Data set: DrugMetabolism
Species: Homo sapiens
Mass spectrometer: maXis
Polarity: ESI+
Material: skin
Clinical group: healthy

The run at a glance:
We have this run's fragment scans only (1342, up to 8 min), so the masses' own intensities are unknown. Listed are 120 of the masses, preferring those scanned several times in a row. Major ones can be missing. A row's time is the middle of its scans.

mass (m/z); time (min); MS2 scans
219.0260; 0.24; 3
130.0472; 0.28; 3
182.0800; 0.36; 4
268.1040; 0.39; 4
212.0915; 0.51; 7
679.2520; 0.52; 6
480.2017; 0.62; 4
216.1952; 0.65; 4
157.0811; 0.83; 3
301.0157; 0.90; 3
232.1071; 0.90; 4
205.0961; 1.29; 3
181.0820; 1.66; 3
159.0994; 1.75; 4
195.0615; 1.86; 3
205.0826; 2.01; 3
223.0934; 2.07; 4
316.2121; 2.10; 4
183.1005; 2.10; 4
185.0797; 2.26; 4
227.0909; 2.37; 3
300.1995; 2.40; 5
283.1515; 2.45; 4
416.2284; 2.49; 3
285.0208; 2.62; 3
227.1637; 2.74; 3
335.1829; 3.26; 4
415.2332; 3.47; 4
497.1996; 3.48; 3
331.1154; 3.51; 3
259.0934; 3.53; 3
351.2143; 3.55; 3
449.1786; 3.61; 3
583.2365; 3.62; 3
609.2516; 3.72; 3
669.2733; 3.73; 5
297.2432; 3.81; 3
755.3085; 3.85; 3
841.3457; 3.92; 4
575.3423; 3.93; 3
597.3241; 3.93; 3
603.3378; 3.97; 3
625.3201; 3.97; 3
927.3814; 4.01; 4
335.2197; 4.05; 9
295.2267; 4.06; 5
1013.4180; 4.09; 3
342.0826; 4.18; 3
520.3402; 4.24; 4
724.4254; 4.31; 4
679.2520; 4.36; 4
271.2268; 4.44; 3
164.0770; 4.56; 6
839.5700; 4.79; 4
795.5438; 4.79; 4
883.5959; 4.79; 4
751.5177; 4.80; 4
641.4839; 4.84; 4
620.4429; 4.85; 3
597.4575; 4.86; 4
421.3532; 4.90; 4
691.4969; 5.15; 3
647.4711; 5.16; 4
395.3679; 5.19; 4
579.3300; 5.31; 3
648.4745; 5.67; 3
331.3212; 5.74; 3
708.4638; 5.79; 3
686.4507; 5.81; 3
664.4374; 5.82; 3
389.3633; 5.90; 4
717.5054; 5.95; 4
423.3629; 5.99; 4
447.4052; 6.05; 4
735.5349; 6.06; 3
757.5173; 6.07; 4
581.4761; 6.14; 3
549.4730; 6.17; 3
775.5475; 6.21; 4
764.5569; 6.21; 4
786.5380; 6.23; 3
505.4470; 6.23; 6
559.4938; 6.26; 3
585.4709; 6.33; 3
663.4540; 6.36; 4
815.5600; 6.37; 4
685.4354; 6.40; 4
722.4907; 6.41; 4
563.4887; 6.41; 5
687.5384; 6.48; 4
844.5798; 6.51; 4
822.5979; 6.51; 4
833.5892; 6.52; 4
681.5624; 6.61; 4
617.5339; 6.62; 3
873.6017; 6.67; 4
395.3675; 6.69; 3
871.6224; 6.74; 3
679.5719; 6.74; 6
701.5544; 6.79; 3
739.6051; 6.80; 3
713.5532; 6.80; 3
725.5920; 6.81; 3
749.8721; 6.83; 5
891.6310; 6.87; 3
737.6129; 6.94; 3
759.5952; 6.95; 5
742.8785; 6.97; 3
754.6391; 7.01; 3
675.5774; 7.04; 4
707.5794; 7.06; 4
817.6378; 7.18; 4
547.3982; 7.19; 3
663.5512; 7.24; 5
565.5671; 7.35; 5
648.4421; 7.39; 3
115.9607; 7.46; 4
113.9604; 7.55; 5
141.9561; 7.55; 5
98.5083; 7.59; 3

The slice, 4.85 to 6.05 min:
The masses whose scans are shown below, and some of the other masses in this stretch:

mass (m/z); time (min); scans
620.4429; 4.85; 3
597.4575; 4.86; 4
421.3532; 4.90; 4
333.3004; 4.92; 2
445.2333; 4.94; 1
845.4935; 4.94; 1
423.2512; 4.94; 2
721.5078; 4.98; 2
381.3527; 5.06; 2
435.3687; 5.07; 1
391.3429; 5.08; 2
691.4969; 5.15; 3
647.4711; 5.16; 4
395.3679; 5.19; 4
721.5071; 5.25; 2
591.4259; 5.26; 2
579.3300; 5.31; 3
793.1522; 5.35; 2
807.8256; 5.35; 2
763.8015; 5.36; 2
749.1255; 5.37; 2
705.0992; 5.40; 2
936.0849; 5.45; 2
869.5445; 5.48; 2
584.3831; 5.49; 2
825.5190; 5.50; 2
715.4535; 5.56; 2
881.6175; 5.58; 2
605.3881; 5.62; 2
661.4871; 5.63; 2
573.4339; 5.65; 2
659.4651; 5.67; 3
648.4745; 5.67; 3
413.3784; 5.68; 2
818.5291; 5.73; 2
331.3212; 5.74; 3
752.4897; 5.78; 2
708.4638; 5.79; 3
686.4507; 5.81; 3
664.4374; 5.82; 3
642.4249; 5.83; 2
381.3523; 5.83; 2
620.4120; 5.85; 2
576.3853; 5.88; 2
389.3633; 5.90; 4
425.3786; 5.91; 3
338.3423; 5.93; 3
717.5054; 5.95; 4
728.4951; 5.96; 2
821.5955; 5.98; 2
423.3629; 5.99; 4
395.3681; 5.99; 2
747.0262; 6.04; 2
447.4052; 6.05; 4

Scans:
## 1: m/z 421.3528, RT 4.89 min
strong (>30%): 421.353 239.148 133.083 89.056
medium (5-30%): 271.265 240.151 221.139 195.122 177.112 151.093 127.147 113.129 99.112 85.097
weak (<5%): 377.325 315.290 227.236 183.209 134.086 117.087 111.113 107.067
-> Composition C23H49O6+; not identified further. A better scan would help confirm this.

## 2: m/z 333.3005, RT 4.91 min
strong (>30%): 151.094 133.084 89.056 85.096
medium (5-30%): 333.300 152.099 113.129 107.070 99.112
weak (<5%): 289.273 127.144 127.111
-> Best ion formula, uncertain: C19H41O4+. A better scan would help confirm this. Much of the strong signal is not assigned to this ion.

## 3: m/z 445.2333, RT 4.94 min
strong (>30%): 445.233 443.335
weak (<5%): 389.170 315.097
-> Composition C20H39NaO7P+; not identified further. This ion alone may not settle the call. Much of the strong signal is not assigned to this ion.

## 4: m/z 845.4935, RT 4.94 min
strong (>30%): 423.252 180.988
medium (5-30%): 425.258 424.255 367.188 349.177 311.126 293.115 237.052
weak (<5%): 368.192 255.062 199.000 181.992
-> Best ion formula, uncertain: C40H79O14P2+.
Peaks:
180.988 C4H6O6P+

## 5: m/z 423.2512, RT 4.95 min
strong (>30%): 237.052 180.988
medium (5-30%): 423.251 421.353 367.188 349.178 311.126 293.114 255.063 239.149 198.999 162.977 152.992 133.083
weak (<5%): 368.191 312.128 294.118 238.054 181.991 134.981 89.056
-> [M+H]+ of C20H39O7P, probably dibutyl 2-dibutoxyphosphorylbutanedioate, CCCCOC(=O)CC(C(=O)OCCCC)P(=O)(OCCCC)OCCCC.
Chance of each structure for C20H39O7P [M+H]+:
dibutyl 2-dibutoxyphosphorylbutanedioate, CCCCOC(=O)CC(C(=O)OCCCC)P(=O)(OCCCC)OCCCC (76%)
not listed (24%)
Peaks:
162.977 C4H4O5P+
180.988 C4H6O6P+
198.999 C4H8O7P+
237.052 C8H14O6P+
255.063 C8H16O7P+
293.114 C12H22O6P+
311.126 C12H24O7P+
349.178 C16H30O6P+ loss of C4H10O
367.188 C16H32O7P+ loss of C4H8
423.251 precursor

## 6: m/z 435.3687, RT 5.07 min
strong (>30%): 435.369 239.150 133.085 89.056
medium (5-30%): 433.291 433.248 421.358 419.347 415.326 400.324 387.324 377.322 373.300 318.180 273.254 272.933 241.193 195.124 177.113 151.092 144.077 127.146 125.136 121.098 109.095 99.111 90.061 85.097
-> Likely formula C24H50O6 ([M+H]+, ion C24H51O6+).

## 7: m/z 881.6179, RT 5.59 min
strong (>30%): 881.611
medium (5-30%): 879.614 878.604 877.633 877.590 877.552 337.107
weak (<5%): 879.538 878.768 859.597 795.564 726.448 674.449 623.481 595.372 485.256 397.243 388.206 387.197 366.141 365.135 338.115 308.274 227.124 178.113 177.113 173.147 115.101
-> Best ion formula, uncertain: C44H90NaO15+. This ion alone may not settle the call.

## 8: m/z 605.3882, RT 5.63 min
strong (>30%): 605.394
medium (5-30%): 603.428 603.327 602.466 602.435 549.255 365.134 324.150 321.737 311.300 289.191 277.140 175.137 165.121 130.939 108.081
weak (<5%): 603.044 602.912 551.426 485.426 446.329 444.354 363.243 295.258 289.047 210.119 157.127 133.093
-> Fragments with one fitting formula: 165.121 C6H17N2O3+, 108.081 C7H10N+.

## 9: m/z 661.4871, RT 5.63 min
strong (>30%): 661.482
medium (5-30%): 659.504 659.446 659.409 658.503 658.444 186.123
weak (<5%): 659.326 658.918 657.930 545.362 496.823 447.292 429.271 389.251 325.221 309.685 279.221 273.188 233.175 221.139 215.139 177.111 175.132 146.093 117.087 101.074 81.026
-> Composition C34H70NaO10+; not identified further. This ion alone may not settle the call.

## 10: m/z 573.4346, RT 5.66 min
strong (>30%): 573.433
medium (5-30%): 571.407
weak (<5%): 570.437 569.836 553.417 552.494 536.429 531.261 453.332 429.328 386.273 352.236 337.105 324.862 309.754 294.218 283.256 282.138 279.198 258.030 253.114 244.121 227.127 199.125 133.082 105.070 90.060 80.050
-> Composition C30H62NaO8+; not identified further. This ion alone may not settle the call.

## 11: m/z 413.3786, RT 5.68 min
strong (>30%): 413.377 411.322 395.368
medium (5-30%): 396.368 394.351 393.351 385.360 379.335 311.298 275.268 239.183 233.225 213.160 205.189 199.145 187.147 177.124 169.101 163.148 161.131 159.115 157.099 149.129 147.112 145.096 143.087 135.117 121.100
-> Best ion formula, uncertain: C29H49O+.

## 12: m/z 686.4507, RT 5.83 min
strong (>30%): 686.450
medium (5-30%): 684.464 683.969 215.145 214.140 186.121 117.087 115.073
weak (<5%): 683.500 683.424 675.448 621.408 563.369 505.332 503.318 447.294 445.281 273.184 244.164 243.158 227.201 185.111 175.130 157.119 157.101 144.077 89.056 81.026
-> Fragments with one fitting formula: 157.101 C12H13+.

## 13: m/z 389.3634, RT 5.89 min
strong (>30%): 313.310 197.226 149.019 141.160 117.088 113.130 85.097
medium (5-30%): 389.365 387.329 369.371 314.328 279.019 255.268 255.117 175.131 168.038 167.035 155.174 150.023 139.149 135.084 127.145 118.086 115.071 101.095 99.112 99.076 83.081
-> Best ion formula, uncertain: C23H49O4+. Much of the strong signal is not assigned to this ion.

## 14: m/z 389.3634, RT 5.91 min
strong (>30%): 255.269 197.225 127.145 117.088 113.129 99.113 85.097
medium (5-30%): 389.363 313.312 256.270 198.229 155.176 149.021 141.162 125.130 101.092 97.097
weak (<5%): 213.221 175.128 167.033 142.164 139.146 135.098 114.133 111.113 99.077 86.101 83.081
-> Best ion formula, uncertain: C23H49O4+. Much of the strong signal is not assigned to this ion.

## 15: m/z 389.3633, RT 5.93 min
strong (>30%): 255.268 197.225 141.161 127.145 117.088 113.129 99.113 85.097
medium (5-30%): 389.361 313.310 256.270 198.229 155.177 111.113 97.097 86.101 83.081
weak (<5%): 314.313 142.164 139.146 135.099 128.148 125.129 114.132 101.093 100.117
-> Best ion formula, uncertain: C23H49O4+. Much of the strong signal is not assigned to this ion.

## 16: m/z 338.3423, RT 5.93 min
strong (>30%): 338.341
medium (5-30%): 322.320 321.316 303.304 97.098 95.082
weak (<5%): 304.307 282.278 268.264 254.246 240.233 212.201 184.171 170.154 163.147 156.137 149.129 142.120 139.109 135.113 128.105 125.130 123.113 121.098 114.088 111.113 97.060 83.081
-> Likely formula C22H43NO ([M+H]+, ion C22H44NO+). A better scan would help confirm this.
Peaks:
125.130 C9H17+
139.109 C9H15O+
156.137 C9H18NO+
163.147 C12H19+
170.154 C10H20NO+
212.201 C13H26NO+
240.233 C15H30NO+ loss of C7H14
254.246 C16H32NO+ loss of C6H12
268.264 C17H34NO+ loss of C5H10
282.278 C18H36NO+ loss of C4H8
303.304 C22H39+ loss of H2O + NH3
321.316 C22H41O+ loss of NH3
338.341 precursor

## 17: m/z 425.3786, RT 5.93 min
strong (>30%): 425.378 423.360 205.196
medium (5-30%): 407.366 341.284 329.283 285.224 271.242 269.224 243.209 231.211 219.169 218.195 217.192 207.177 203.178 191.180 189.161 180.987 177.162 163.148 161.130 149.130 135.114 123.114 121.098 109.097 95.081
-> Composition C30H49O+; not identified further.
Peaks:
161.130 C12H17+
163.148 C12H19+
177.162 C13H21+
189.161 C14H21+
191.180 C14H23+
203.178 C15H23+
205.196 C15H25+
217.192 C16H25+
231.211 C17H27+
243.209 C18H27+
269.224 C20H29+
271.242 C20H31+
329.283 C23H37O+ loss of C7H12
341.284 C24H37O+ loss of C6H12
407.366 C30H47+ loss of H2O
425.378 precursor

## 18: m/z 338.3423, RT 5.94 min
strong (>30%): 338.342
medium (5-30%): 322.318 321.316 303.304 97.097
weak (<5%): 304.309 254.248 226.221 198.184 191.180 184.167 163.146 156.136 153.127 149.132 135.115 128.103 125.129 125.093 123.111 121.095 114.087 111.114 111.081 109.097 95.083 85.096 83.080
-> Tentatively the lipid FA 22:1 amide (C22H43NO, [M+H]+). A better scan would help confirm this.
Peaks:
111.081 C7H11O+
135.115 C10H15+
149.132 C11H17+
153.127 C10H17O+
156.136 C9H18NO+
163.146 C12H19+
184.167 C11H22NO+
198.184 C12H24NO+
254.248 C16H32NO+ loss of C6H12
303.304 C22H39+ loss of H2O + NH3
321.316 C22H41O+ loss of NH3
338.342 precursor

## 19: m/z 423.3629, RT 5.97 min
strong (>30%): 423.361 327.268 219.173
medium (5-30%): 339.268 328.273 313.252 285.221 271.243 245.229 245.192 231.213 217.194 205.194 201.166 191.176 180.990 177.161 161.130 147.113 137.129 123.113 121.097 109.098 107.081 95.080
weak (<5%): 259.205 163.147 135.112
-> Likely formula C30H46O ([M+H]+, ion C30H47O+).
Peaks:
161.130 C12H17+
163.147 C12H19+
205.194 C15H25+
217.194 C16H25+
219.173 C15H23O+
259.205 C18H27O+
271.243 C20H31+
285.221 C20H29O+
313.252 C22H33O+
327.268 C23H35O+ loss of C7H12
339.268 C24H35O+ loss of C6H12
423.361 precursor

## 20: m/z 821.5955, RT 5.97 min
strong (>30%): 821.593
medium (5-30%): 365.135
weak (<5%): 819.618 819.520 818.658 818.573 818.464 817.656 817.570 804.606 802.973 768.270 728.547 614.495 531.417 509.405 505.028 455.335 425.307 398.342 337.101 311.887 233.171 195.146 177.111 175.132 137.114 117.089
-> Best ion formula, uncertain: C42H86NaO13+. This ion alone may not settle the call.

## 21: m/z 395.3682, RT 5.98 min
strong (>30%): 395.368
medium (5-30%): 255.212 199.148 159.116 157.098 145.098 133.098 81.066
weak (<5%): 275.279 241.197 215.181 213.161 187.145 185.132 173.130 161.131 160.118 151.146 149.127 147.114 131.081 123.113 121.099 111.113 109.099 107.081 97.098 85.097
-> Best ion formula, uncertain: C29H47+. A better scan would help confirm this.

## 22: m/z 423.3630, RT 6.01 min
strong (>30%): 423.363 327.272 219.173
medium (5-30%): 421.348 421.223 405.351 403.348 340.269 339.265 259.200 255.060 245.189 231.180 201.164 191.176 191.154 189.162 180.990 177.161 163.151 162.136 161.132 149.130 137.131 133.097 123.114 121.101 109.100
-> Best ion formula, uncertain: C30H47O+. A better scan would help confirm this.

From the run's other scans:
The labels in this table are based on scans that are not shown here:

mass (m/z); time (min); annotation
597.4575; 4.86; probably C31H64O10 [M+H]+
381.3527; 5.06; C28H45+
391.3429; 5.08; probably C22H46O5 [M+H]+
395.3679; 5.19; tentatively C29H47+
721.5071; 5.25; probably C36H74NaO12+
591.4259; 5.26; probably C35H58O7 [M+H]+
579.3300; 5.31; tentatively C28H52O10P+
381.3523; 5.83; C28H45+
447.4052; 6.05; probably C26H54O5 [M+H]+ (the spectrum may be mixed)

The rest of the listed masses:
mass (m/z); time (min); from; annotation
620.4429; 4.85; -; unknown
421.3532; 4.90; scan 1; probably C23H49O6+
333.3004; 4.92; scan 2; tentatively C19H41O4+ (the spectrum may be mixed)
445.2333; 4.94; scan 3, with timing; probably [M+Na]+ of the molecule that gives 423.2512 (likely dibutyl 2-dibutoxyphosphorylbutanedioate), usually a lab contaminant
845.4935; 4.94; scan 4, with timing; probably [2M+H]+ of the molecule that gives 423.2512 (likely dibutyl 2-dibutoxyphosphorylbutanedioate), usually a lab contaminant
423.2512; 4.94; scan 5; likely dibutyl 2-dibutoxyphosphorylbutanedioate, C20H39O7P [M+H]+, usually a lab contaminant
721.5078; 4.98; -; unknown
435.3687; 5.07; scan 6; probably C24H50O6 [M+H]+
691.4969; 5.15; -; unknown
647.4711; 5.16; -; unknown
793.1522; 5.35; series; probably a PEG-type polymer or detergent, in a series with steps of C2H4O
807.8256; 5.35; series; probably a PEG-type polymer or detergent, in a series with steps of C2H4O
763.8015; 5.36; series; probably a PEG-type polymer or detergent, in a series with steps of C2H4O
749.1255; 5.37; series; probably a PEG-type polymer or detergent, in a series with steps of C2H4O
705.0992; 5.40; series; probably a PEG-type polymer or detergent, in a series with steps of C2H4O
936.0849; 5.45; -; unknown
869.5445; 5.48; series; probably a PEG-type polymer or detergent, in a series with steps of C2H4O
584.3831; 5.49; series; probably a PEG-type polymer or detergent, in a series with steps of C2H4O
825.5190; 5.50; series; probably a PEG-type polymer or detergent, in a series with steps of C2H4O
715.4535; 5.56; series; probably a PEG-type polymer or detergent, in a series with steps of C2H4O
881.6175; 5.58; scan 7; tentatively C44H90NaO15+
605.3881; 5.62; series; probably a PEG-type polymer or detergent, in a series with steps of C2H4O
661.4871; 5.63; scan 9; probably C34H70NaO10+
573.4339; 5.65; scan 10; probably C30H62NaO8+
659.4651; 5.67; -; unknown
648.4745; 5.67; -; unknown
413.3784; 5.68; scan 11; tentatively C29H49O+
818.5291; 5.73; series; probably a PEG-type polymer or detergent, in a series with steps of C2H4O
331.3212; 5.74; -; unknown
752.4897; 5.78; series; probably a PEG-type polymer or detergent, in a series with steps of C2H4O
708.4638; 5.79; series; probably a PEG-type polymer or detergent, in a series with steps of C2H4O
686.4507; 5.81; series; probably a PEG-type polymer or detergent, in a series with steps of C2H4O
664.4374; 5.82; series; probably a PEG-type polymer or detergent, in a series with steps of C2H4O
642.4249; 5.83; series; probably a PEG-type polymer or detergent, in a series with steps of C2H4O
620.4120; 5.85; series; probably a PEG-type polymer or detergent, in a series with steps of C2H4O
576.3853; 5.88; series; probably a PEG-type polymer or detergent, in a series with steps of C2H4O
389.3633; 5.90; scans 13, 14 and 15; tentatively C23H49O4+ (the spectrum may be mixed)
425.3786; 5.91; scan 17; C30H49O+
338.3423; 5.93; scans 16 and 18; tentatively FA 22:1 amide, C22H43NO [M+H]+, usually a lab contaminant
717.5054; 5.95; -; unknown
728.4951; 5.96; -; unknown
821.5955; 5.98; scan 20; tentatively C42H86NaO13+
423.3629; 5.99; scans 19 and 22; probably C30H46O [M+H]+
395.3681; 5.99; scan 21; tentatively C29H47+
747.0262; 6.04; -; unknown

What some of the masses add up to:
- At 4.94 min, 3 masses probably come from one molecule, likely dibutyl 2-dibutoxyphosphorylbutanedioate (C20H39O7P), usually a lab contaminant: 423.2512 [M+H]+, 445.2333 [M+Na]+ and 845.4935 [2M+H]+.